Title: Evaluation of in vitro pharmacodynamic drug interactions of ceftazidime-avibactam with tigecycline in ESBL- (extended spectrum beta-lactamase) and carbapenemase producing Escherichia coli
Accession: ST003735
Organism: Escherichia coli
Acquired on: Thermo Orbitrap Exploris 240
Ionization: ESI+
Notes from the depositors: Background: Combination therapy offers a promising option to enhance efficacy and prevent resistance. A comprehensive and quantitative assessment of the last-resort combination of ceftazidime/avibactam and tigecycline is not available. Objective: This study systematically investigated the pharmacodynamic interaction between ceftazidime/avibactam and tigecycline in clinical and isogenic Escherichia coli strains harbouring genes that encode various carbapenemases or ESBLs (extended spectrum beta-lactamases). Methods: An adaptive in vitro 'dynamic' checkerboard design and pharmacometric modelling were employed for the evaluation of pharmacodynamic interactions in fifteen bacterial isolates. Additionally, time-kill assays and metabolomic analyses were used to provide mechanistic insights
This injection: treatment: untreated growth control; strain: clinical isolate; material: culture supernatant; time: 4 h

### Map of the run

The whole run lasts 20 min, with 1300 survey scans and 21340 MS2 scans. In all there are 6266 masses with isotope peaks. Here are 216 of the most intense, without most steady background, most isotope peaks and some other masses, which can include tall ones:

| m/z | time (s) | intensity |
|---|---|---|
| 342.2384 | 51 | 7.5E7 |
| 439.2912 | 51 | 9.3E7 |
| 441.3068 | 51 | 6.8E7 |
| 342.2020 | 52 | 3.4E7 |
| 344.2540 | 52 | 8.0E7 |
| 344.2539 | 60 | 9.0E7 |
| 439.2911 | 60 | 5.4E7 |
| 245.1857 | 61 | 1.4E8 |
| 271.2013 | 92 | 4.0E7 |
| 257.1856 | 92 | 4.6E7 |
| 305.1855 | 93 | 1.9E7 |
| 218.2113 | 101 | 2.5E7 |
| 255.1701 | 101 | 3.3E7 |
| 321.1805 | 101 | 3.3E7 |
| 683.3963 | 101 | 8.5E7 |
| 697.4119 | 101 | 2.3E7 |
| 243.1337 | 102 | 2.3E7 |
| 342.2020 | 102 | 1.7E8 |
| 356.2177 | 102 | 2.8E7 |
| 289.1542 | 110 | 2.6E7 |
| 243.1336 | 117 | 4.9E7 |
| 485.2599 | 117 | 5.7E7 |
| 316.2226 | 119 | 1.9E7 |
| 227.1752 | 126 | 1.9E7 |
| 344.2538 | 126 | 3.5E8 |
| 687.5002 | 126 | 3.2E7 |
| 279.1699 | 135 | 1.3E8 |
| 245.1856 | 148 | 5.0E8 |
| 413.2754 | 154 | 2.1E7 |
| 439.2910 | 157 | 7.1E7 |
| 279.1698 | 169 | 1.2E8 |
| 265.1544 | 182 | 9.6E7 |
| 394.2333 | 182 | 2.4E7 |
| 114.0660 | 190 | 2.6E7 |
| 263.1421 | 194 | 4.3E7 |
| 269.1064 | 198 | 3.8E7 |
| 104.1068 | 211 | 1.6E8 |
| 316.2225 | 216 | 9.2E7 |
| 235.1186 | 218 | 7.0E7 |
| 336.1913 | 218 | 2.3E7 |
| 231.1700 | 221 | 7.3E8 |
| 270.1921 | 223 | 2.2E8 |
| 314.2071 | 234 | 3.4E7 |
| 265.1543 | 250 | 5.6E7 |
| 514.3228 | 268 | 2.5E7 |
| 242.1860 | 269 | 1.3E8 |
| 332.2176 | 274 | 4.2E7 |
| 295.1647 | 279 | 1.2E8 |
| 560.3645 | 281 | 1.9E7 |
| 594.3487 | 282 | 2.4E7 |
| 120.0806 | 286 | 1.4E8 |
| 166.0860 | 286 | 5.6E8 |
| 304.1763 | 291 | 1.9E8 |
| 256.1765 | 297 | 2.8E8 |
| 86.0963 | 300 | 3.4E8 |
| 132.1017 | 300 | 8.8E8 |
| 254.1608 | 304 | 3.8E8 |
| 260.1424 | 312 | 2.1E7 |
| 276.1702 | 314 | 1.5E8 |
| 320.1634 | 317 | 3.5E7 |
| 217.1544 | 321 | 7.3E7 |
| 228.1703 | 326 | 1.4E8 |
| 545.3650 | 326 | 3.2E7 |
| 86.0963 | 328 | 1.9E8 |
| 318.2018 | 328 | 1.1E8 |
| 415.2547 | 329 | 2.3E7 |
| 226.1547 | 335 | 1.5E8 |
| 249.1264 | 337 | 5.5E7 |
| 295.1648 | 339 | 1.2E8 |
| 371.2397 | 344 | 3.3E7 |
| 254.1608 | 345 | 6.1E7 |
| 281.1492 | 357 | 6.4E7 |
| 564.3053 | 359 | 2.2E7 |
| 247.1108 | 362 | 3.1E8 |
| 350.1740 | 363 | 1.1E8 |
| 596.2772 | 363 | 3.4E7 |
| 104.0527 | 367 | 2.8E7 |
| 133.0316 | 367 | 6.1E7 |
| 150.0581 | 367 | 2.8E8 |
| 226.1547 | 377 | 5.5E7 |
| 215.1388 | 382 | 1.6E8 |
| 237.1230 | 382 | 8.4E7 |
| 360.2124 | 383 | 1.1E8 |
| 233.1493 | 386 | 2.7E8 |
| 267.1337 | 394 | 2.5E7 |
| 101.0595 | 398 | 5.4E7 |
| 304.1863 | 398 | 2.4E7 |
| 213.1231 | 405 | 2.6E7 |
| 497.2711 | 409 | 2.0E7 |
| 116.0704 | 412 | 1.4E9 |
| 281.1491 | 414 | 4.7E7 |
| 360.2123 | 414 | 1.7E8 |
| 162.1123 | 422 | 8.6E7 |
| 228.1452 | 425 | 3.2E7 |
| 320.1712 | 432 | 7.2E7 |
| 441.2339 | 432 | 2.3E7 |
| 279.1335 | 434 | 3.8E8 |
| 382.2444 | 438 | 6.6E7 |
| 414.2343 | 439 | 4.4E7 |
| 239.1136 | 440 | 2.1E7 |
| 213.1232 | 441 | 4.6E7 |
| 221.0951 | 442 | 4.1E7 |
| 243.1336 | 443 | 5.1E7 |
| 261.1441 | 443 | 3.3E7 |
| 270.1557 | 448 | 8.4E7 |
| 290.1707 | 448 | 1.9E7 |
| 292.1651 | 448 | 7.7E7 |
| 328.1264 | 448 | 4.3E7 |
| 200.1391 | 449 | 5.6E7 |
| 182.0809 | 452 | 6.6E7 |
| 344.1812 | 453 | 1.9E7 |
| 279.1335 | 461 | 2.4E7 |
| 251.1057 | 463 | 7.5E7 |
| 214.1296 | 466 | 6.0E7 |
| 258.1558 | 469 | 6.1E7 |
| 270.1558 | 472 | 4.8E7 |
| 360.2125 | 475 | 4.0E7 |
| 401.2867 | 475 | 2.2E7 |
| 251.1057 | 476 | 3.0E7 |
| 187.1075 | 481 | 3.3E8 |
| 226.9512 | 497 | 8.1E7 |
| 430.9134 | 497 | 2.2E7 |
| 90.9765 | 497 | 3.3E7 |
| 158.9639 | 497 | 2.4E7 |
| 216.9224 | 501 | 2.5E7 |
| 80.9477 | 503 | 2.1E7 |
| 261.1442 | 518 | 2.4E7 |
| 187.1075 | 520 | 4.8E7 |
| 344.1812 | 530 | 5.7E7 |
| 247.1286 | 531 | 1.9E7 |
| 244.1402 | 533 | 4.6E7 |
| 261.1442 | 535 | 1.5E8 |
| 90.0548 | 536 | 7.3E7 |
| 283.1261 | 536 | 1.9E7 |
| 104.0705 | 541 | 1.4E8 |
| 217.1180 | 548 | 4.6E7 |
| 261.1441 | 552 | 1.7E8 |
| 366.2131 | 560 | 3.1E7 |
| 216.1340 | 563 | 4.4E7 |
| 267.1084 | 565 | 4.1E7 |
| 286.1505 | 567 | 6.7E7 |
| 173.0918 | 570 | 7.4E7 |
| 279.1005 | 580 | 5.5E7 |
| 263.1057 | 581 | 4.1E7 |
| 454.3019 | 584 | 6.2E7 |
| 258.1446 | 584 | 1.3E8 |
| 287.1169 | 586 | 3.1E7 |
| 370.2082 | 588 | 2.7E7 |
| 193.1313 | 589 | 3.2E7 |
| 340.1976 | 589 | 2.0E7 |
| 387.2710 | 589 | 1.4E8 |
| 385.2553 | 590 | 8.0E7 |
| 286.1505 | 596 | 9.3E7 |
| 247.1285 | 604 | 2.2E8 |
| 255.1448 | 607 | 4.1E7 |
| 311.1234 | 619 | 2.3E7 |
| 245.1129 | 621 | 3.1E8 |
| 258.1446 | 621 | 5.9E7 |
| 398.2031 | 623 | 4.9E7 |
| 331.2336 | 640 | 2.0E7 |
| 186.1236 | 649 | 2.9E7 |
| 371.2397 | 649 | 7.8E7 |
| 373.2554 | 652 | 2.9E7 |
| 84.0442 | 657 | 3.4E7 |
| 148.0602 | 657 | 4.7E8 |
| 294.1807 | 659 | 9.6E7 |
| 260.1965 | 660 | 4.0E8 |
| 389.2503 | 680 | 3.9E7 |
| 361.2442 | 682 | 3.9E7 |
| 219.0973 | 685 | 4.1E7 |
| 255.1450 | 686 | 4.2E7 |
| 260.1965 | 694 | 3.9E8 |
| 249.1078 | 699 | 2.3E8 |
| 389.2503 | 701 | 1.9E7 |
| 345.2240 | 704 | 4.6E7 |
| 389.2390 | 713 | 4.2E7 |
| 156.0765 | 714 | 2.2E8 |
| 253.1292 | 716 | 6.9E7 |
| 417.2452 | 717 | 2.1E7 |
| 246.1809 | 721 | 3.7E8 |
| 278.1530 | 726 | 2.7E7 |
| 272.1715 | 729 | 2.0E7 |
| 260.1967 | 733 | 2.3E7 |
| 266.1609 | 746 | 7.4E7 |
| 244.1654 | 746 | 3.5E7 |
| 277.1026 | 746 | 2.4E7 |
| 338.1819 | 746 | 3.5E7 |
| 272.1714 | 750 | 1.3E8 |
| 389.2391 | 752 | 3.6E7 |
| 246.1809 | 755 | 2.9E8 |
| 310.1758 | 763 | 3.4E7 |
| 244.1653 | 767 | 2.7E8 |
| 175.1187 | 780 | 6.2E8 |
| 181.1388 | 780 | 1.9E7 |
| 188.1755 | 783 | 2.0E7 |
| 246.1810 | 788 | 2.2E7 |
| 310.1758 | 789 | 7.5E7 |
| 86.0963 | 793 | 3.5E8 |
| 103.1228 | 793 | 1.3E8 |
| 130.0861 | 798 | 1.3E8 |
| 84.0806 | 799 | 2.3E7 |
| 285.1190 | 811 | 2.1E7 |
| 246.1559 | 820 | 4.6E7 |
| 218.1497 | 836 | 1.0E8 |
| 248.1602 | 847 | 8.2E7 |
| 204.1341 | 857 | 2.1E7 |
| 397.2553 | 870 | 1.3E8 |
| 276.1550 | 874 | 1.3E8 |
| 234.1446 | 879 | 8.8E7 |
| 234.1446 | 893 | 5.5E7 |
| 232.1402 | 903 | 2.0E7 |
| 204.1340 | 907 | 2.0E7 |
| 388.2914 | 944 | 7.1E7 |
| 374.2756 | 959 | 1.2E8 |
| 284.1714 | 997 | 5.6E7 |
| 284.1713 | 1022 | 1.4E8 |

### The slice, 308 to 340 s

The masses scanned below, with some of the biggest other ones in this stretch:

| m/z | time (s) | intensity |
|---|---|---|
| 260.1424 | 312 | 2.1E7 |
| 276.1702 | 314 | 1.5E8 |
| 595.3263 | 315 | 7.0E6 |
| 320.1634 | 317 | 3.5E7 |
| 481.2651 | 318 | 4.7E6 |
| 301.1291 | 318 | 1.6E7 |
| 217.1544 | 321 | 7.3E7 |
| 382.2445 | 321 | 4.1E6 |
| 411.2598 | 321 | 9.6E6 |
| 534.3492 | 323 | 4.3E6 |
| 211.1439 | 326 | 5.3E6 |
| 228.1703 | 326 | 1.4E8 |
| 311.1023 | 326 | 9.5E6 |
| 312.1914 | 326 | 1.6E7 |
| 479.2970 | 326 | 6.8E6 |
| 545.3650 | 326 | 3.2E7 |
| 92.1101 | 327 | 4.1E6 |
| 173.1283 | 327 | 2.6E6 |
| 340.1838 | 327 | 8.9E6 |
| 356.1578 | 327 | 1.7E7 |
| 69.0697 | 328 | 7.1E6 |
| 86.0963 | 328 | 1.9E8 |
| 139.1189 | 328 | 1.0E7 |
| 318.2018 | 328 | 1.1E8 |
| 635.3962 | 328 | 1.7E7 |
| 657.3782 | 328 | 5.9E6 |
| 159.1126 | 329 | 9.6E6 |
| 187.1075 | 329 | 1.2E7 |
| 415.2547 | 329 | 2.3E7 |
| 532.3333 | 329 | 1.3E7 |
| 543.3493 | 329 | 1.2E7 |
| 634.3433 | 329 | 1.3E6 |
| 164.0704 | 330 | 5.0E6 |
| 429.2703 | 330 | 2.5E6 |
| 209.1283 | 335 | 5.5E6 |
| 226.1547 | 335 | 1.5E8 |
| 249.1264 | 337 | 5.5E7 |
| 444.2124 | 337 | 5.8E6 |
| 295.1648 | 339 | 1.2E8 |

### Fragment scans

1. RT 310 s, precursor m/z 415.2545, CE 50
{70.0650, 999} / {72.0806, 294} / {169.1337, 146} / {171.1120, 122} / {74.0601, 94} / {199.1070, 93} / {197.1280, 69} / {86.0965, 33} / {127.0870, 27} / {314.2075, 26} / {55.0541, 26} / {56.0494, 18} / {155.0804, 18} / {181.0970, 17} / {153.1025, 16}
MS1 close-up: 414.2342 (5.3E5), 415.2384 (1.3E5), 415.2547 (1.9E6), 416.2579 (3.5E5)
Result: Likely formula C19H34N4O6 ([M+H]+, ion C19H35N4O6+). Likely class: Polypeptides.
Fragment ions:
m/z 199.1070 C9H15N2O3+
m/z 197.1280 C10H17N2O2+
m/z 171.1120 C8H15N2O2+
m/z 169.1337 C9H17N2O+
m/z 74.0601 C3H8NO+
m/z 72.0806 C4H10N+
m/z 70.0650 C4H8N+
Structure candidates for C19H34N4O6 [M+H]+, most likely first:
CC(C)C(NC(=O)C(NC(=O)C1CCCN1C(=O)C(N)C(C)O)C(C)C)C(=O)O (in silico): 21%
none of these: 79%

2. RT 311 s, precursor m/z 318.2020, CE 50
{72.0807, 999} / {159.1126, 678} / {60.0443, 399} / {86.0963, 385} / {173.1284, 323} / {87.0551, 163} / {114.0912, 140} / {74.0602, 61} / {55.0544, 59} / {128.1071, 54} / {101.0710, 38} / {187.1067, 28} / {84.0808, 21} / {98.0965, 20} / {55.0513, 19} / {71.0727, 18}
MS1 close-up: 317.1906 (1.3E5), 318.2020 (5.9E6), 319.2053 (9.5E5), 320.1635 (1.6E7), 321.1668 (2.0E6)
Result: Likely formula C14H27N3O5 ([M+H]+, ion C14H28N3O5+). Likely class: Carboxylic acids and derivatives.
Fragment ions:
m/z 173.1284 C8H17N2O2+
m/z 159.1126 C7H15N2O2+
m/z 128.1071 C7H14NO+
m/z 114.0912 C6H12NO+
m/z 87.0551 C3H7N2O+
m/z 86.0963 C5H12N+
m/z 74.0602 C3H8NO+
m/z 72.0807 C4H10N+
m/z 60.0443 C2H6NO+
m/z 55.0544 C4H7+
Structure candidates for C14H27N3O5 [M+H]+, most likely first:
Ser-Val-Leu, CC(C)CC(NC(=O)C(NC(=O)C(N)CO)C(C)C)C(=O)O: 12%
Ser-Leu-Val, CC(C)CC(NC(=O)C(N)CO)C(=O)NC(C(=O)O)C(C)C: 6%
Ser-Val-Ile, CCC(C)C(NC(=O)C(NC(=O)C(N)CO)C(C)C)C(=O)O: 4%
none of these: 78%

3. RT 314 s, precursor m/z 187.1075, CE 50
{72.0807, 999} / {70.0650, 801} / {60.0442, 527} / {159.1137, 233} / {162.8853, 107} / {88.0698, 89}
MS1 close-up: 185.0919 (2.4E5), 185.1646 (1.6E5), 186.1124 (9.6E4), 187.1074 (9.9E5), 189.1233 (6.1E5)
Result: The ion is C8H15N2O3+. Likely class: Carboxylic acids and derivatives.
Fragment ions:
m/z 72.0807 C4H10N+
m/z 70.0650 C4H8N+
m/z 60.0442 C2H6NO+
Structure candidates for C8H14N2O3 [M+H]+, most likely first:
3-(hydroxymethyl)-6-propan-2-ylpiperazine-2,5-dione, CC(C)C1NC(=O)C(CO)NC1=O: 33%
none of these: 67%

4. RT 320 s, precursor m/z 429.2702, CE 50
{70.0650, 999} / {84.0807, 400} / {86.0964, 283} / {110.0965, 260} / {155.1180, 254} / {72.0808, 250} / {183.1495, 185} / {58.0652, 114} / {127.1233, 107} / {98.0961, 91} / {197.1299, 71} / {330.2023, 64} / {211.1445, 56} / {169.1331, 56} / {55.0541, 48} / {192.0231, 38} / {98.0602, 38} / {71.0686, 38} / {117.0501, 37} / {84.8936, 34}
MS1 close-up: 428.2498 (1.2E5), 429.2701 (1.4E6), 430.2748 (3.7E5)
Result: Likely formula C20H36N4O6 ([M+H]+, ion C20H37N4O6+). Likely class: Polypeptides.
Fragment ions:
m/z 330.2023 C15H28N3O5+
m/z 211.1445 C11H19N2O2+
m/z 183.1495 C10H19N2O+
m/z 169.1331 C9H17N2O+
m/z 155.1180 C8H15N2O+
m/z 127.1233 C7H15N2+
m/z 110.0965 C7H12N+
m/z 98.0961 C6H12N+
m/z 86.0964 C5H12N+
m/z 84.0807 C5H10N+
m/z 72.0808 C4H10N+
m/z 70.0650 C4H8N+
m/z 58.0652 C3H8N+
m/z 55.0541 C4H7+

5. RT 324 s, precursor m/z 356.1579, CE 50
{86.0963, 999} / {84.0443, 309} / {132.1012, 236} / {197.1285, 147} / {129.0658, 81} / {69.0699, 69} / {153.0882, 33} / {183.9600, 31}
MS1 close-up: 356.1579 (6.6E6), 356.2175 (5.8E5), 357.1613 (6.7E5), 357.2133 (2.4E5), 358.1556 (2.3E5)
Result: This mass peaks at the same time as that of scan 2, and the two masses fit one molecule, C14H27N3O5, as [M+H]+ there and [M+K]+ here. That would make the ion C14H27KN3O5+.
Fragment ions:
m/z 197.1285 C10H17N2O2+
m/z 132.1012 C6H14NO2+
m/z 129.0658 C5H9N2O2+
m/z 86.0963 C5H12N+
m/z 84.0443 C4H6NO+
m/z 69.0699 C5H9+

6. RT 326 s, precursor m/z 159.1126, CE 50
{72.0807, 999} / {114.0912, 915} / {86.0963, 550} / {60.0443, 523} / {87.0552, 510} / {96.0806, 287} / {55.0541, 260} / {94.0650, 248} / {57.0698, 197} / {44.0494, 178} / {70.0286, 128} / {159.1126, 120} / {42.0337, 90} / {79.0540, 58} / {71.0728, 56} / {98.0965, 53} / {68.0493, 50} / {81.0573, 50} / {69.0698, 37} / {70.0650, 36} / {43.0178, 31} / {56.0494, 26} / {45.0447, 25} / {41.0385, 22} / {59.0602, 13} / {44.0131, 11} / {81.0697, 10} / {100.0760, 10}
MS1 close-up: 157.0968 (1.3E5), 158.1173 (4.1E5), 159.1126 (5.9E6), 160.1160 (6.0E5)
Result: This mass peaks at the same time as that of scan 2, which has this ion among its fragments, so it may be a piece broken off in the ion source. From this scan alone: The ion is C7H15N2O2+. Likely class: Carboxylic acids and derivatives.
Fragment ions:
m/z 159.1126 precursor
m/z 114.0912 C6H12NO+
m/z 98.0965 C6H12N+
m/z 96.0806 C6H10N+
m/z 94.0650 C6H8N+
m/z 87.0552 C3H7N2O+
m/z 86.0963 C5H12N+
m/z 79.0540 C6H7+
m/z 72.0807 C4H10N+
m/z 70.0286 C3H4NO+
m/z 68.0493 C4H6N+
m/z 60.0443 C2H6NO+
m/z 57.0698 C4H9+
m/z 55.0541 C4H7+
m/z 44.0494 C2H6N+
m/z 42.0337 C2H4N+

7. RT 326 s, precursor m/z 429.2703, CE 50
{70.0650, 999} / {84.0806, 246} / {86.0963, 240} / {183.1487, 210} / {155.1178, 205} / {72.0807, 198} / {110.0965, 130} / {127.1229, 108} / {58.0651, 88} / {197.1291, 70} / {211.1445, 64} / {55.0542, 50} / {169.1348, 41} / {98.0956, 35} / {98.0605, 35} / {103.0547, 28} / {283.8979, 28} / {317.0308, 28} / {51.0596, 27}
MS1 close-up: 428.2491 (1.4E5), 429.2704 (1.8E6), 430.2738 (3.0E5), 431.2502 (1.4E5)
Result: Likely formula C20H36N4O6 ([M+H]+, ion C20H37N4O6+). Likely class: Polypeptides.
Fragment ions:
m/z 211.1445 C11H19N2O2+
m/z 197.1291 C10H17N2O2+
m/z 183.1487 C10H19N2O+
m/z 155.1178 C8H15N2O+
m/z 127.1229 C7H15N2+
m/z 110.0965 C7H12N+
m/z 86.0963 C5H12N+
m/z 84.0806 C5H10N+
m/z 72.0807 C4H10N+
m/z 70.0650 C4H8N+
m/z 58.0651 C3H8N+
m/z 55.0542 C4H7+

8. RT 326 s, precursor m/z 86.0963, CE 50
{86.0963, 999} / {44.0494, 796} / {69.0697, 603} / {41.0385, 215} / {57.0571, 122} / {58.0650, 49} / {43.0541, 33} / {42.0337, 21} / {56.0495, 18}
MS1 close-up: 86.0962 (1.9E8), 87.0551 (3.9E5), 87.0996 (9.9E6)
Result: This mass peaks at the same time as that of scan 2, which has this ion among its fragments, so it may be a piece formed before the scan. Going by this scan only: The ion is C5H12N+. May be an in-source fragment.
Fragment ions:
m/z 86.0963 precursor
m/z 69.0697 C5H9+
m/z 58.0650 C3H8N+
m/z 44.0494 C2H6N+
m/z 43.0541 C3H7+
m/z 41.0385 C3H5+

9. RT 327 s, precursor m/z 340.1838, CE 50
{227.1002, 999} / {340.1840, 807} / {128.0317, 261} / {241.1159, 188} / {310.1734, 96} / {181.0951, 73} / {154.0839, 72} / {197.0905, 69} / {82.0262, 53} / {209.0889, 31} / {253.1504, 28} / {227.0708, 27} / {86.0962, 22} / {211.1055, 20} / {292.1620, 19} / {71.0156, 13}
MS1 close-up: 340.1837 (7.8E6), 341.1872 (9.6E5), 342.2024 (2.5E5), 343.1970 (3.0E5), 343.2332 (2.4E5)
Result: This mass peaks at the same time as that of scan 2, and the two masses fit one molecule, C14H27N3O5, as [M+H]+ there and [M+Na]+ here. The ion is then C14H27N3NaO5+.
Fragment ions:
m/z 340.1840 precursor
m/z 310.1734 C13H25N3NaO4+
m/z 241.1159 C9H18N2NaO4+
m/z 227.1002 C8H16N2NaO4+
m/z 197.0905 C7H14N2NaO3+
m/z 181.0951 C7H14N2NaO2+
m/z 154.0839 C6H13NNaO2+
m/z 128.0317 C3H7NNaO3+
m/z 82.0262 C2H5NNaO+
Structure candidates for C14H27N3O5 [M+Na]+, most likely first:
Val-Ser-Leu, CC(C)CC(NC(=O)C(CO)NC(=O)C(N)C(C)C)C(=O)O: 13%
Val-Ser-Ile, CCC(C)C(NC(=O)C(CO)NC(=O)C(N)C(C)C)C(=O)O: 5%
Ser-Val-Leu, CC(C)CC(NC(=O)C(NC(=O)C(N)CO)C(C)C)C(=O)O: 4%
none of these: 78%

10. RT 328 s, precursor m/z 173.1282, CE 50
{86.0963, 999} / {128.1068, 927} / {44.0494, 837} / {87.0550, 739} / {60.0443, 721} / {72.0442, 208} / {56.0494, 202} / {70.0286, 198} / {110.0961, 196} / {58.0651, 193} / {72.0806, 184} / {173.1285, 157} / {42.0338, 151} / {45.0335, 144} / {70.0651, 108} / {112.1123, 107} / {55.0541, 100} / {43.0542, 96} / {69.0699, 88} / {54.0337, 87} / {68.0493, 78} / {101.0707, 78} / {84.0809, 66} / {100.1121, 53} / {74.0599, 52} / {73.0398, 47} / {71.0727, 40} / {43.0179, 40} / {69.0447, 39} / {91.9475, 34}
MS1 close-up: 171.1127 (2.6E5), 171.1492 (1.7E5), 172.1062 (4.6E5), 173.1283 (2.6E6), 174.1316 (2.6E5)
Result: The ion is C8H17N2O2+.
Fragment ions:
m/z 173.1285 precursor
m/z 128.1068 C7H14NO+
m/z 112.1123 C7H14N+
m/z 110.0961 C7H12N+
m/z 101.0707 C4H9N2O+
m/z 100.1121 C6H14N+
m/z 87.0550 C3H7N2O+
m/z 86.0963 C5H12N+
m/z 84.0809 C5H10N+
m/z 74.0599 C3H8NO+
m/z 73.0398 C2H5N2O+
m/z 72.0806 C4H10N+
m/z 72.0442 C3H6NO+
m/z 70.0651 C4H8N+
m/z 70.0286 C3H4NO+
m/z 69.0699 C5H9+
m/z 68.0493 C4H6N+
m/z 60.0443 C2H6NO+
m/z 58.0651 C3H8N+
m/z 56.0494 C3H6N+
m/z 55.0541 C4H7+
m/z 54.0337 C3H4N+
m/z 45.0335 C2H5O+
m/z 44.0494 C2H6N+
m/z 43.0542 C3H7+
m/z 42.0338 C2H4N+

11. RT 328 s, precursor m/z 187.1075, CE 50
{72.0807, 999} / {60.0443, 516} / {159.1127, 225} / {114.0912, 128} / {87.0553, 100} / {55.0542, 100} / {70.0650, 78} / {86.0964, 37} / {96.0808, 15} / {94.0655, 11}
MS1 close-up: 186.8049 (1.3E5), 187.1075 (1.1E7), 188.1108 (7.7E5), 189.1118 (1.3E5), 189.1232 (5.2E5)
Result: The ion is C8H15N2O3+. Likely class: Carboxylic acids and derivatives.
Fragment ions:
m/z 159.1127 C7H15N2O2+
m/z 114.0912 C6H12NO+
m/z 87.0553 C3H7N2O+
m/z 72.0807 C4H10N+
m/z 70.0650 C4H8N+
m/z 60.0443 C2H6NO+
m/z 55.0542 C4H7+

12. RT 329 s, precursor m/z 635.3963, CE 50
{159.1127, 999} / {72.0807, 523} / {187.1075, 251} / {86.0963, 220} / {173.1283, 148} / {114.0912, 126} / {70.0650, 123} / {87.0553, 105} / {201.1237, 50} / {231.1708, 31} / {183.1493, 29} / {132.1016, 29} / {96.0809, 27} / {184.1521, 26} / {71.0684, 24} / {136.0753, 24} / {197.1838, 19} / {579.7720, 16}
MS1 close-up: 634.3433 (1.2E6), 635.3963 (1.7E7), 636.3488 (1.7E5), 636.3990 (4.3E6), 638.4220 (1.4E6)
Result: This mass peaks at the same time as that of scan 2, and together they fit one molecule, C14H27N3O5, as [M+H]+ there and [2M+H]+ here. So this ion is probably C28H55N6O10+.
Fragment ions:
m/z 201.1237 C9H17N2O3+
m/z 187.1075 C8H15N2O3+
m/z 173.1283 C8H17N2O2+
m/z 159.1127 C7H15N2O2+
m/z 114.0912 C6H12NO+
m/z 87.0553 C3H7N2O+
m/z 86.0963 C5H12N+
m/z 72.0807 C4H10N+
m/z 70.0650 C4H8N+

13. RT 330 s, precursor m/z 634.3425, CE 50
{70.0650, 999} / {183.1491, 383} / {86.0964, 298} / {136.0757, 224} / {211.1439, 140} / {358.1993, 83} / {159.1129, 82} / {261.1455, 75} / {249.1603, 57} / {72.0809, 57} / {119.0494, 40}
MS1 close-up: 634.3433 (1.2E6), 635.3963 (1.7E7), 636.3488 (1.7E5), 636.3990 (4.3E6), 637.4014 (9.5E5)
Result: Likely formula C31H47N5O9 ([M+H]+, ion C31H48N5O9+). Likely class: Polypeptides.
Fragment ions:
m/z 249.1603 C14H21N2O2+
m/z 211.1439 C11H19N2O2+
m/z 183.1491 C10H19N2O+
m/z 159.1129 C7H15N2O2+
m/z 136.0757 C8H10NO+
m/z 86.0964 C5H12N+
m/z 72.0809 C4H10N+
m/z 70.0650 C4H8N+

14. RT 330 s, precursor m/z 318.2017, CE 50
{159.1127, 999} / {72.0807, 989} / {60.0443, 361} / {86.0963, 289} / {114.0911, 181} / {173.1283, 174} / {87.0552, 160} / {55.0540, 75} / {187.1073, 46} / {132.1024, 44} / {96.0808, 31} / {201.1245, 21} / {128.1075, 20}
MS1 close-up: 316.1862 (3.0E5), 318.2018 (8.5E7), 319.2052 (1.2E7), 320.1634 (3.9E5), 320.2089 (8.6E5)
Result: Likely formula C14H27N3O5 ([M+H]+, ion C14H28N3O5+). Likely class: Carboxylic acids and derivatives.
Fragment ions:
m/z 187.1073 C8H15N2O3+
m/z 173.1283 C8H17N2O2+
m/z 159.1127 C7H15N2O2+
m/z 132.1024 C6H14NO2+
m/z 114.0911 C6H12NO+
m/z 87.0552 C3H7N2O+
m/z 86.0963 C5H12N+
m/z 72.0807 C4H10N+
m/z 60.0443 C2H6NO+
m/z 55.0540 C4H7+
Structure candidates for C14H27N3O5 [M+H]+, most likely first:
Ser-Val-Leu, CC(C)CC(NC(=O)C(NC(=O)C(N)CO)C(C)C)C(=O)O: 12%
Ser-Leu-Val, CC(C)CC(NC(=O)C(N)CO)C(=O)NC(C(=O)O)C(C)C: 6%
Ser-Val-Ile, CCC(C)C(NC(=O)C(NC(=O)C(N)CO)C(C)C)C(=O)O: 4%
none of these: 78%

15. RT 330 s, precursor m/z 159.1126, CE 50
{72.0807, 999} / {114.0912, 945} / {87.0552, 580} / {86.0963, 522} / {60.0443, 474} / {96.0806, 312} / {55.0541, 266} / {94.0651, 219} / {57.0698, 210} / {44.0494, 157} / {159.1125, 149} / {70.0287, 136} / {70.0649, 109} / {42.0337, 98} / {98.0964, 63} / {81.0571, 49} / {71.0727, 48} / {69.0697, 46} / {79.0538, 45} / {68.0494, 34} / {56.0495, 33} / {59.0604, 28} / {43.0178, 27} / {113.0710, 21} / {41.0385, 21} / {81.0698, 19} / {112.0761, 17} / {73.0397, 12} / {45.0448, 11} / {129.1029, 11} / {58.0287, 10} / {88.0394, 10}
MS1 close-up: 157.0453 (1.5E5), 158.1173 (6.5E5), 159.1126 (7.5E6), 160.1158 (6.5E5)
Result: This mass peaks at the same time as that of scan 2, which has this ion among its fragments, so it may be a piece formed before the scan. From this scan alone: The ion is C7H15N2O2+. Likely class: Carboxylic acids and derivatives.
Fragment ions:
m/z 159.1125 precursor
m/z 114.0912 C6H12NO+
m/z 98.0964 C6H12N+
m/z 96.0806 C6H10N+
m/z 94.0651 C6H8N+
m/z 87.0552 C3H7N2O+
m/z 86.0963 C5H12N+
m/z 79.0538 C6H7+
m/z 72.0807 C4H10N+
m/z 70.0649 C4H8N+
m/z 70.0287 C3H4NO+
m/z 69.0697 C5H9+
m/z 60.0443 C2H6NO+
m/z 57.0698 C4H9+
m/z 55.0541 C4H7+
m/z 44.0494 C2H6N+
m/z 42.0337 C2H4N+

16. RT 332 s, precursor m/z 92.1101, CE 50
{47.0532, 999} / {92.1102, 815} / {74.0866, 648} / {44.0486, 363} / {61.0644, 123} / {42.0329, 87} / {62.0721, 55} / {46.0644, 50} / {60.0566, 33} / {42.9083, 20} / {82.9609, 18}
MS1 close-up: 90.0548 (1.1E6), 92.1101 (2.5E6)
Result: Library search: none. Formula: undetermined. Precursor loses C2H7N to 47.0532.

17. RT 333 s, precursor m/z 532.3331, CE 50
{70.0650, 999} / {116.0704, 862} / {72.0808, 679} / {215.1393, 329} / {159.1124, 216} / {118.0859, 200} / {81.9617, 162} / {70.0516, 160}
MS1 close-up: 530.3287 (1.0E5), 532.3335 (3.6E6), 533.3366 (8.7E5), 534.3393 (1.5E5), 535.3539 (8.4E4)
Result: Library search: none. Candidate ion formulas, none certain: C24H46N5O8+ 0.20. By mass alone: 159.1124 C7H15N2O2+, 118.0859 C5H12NO2+, 116.0704 C5H10NO2+, 72.0808 C4H10N+, 70.0650 C4H8N+. Possible markers: 70.0650 (proline immonium).

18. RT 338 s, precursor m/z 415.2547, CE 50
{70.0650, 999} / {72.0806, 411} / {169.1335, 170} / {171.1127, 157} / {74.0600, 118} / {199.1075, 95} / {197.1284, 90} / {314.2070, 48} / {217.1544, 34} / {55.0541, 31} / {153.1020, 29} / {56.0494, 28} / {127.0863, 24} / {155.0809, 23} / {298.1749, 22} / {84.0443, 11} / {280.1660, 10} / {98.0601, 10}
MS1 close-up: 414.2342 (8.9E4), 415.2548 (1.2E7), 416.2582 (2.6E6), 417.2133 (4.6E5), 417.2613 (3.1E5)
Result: Likely formula C19H34N4O6 ([M+H]+, ion C19H35N4O6+). Likely class: Polypeptides.
Fragment ions:
m/z 314.2070 C15H28N3O4+
m/z 199.1075 C9H15N2O3+
m/z 197.1284 C10H17N2O2+
m/z 171.1127 C8H15N2O2+
m/z 169.1335 C9H17N2O+
m/z 74.0600 C3H8NO+
m/z 72.0806 C4H10N+
m/z 70.0650 C4H8N+
Structure candidates for C19H34N4O6 [M+H]+, most likely first:
CC(C)C(NC(=O)C(NC(=O)C1CCCN1C(=O)C(N)C(C)O)C(C)C)C(=O)O (in silico): 21%
none of these: 79%

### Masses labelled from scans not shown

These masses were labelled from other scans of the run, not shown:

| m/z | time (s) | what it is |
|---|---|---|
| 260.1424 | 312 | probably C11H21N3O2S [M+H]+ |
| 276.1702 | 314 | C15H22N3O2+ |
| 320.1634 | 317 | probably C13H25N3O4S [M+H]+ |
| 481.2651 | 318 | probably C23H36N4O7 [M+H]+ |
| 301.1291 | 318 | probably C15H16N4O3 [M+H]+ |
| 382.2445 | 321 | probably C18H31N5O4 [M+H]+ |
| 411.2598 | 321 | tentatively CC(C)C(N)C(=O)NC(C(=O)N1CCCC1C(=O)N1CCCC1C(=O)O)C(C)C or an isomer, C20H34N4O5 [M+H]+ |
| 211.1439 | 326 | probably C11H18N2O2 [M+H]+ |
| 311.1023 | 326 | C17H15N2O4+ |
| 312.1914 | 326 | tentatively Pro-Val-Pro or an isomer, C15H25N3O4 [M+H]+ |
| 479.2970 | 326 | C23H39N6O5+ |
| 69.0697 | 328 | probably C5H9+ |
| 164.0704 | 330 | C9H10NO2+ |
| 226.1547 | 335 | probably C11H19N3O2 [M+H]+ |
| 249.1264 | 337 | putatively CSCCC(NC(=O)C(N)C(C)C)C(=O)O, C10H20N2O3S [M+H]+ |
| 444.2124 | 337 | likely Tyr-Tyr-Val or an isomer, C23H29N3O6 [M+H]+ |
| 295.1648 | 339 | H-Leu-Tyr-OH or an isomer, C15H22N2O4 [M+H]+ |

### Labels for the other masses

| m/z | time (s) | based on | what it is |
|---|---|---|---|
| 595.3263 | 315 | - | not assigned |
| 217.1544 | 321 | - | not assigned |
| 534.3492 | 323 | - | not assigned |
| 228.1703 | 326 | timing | probably [M+NH4]+ of the molecule that gives 211.1439 (C11H18N2O2) |
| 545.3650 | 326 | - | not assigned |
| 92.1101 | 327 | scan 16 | not assigned |
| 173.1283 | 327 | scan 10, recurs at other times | C8H17N2O2+ (perhaps background, or a peak's tail) |
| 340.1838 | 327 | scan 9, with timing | probably [M+Na]+ of the molecule that gives 318.2018 (C14H27N3O5) |
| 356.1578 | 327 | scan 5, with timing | probably [M+K]+ of the molecule that gives 318.2018 (C14H27N3O5) |
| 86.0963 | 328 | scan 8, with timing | C5H12N+, probably an in-source fragment of the molecule that gives 318.2018 (C14H27N3O5) |
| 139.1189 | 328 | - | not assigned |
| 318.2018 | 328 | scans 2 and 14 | probably C14H27N3O5 [M+H]+ |
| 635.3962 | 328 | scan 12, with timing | probably [2M+H]+ of the molecule that gives 318.2018 (C14H27N3O5) |
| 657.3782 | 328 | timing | probably [2M+Na]+ of the molecule that gives 318.2018 (C14H27N3O5) |
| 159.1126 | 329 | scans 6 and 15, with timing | C7H15N2O2+, probably an in-source fragment of the molecule that gives 318.2018 (C14H27N3O5) |
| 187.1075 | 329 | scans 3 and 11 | C8H15N2O3+ |
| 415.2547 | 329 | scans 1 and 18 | probably C19H34N4O6 [M+H]+ |
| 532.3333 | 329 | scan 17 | not assigned |
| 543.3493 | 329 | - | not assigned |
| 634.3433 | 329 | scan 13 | probably C31H47N5O9 [M+H]+ |
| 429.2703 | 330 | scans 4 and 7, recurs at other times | probably C20H36N4O6 [M+H]+ (perhaps background, or a peak's tail) |
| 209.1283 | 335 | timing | probably [M+H-NH3]+ of the molecule that gives 226.1547 (C11H19N3O2) |

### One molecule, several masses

- At 326 s, 2 masses probably come from one molecule, C11H18N2O2: 211.1439 [M+H]+ and 228.1703 [M+NH4]+.
- At 328 s, 7 masses probably come from one molecule, C14H27N3O5: 318.2018 [M+H]+, 340.1838 [M+Na]+, 356.1578 [M+K]+, 635.3962 [2M+H]+, 657.3782 [2M+Na]+, 86.0963 fragment and 159.1126 fragment.
- At 335 s, 2 masses probably come from one molecule, C11H19N3O2: 226.1547 [M+H]+ and 209.1283 [M+H-NH3]+.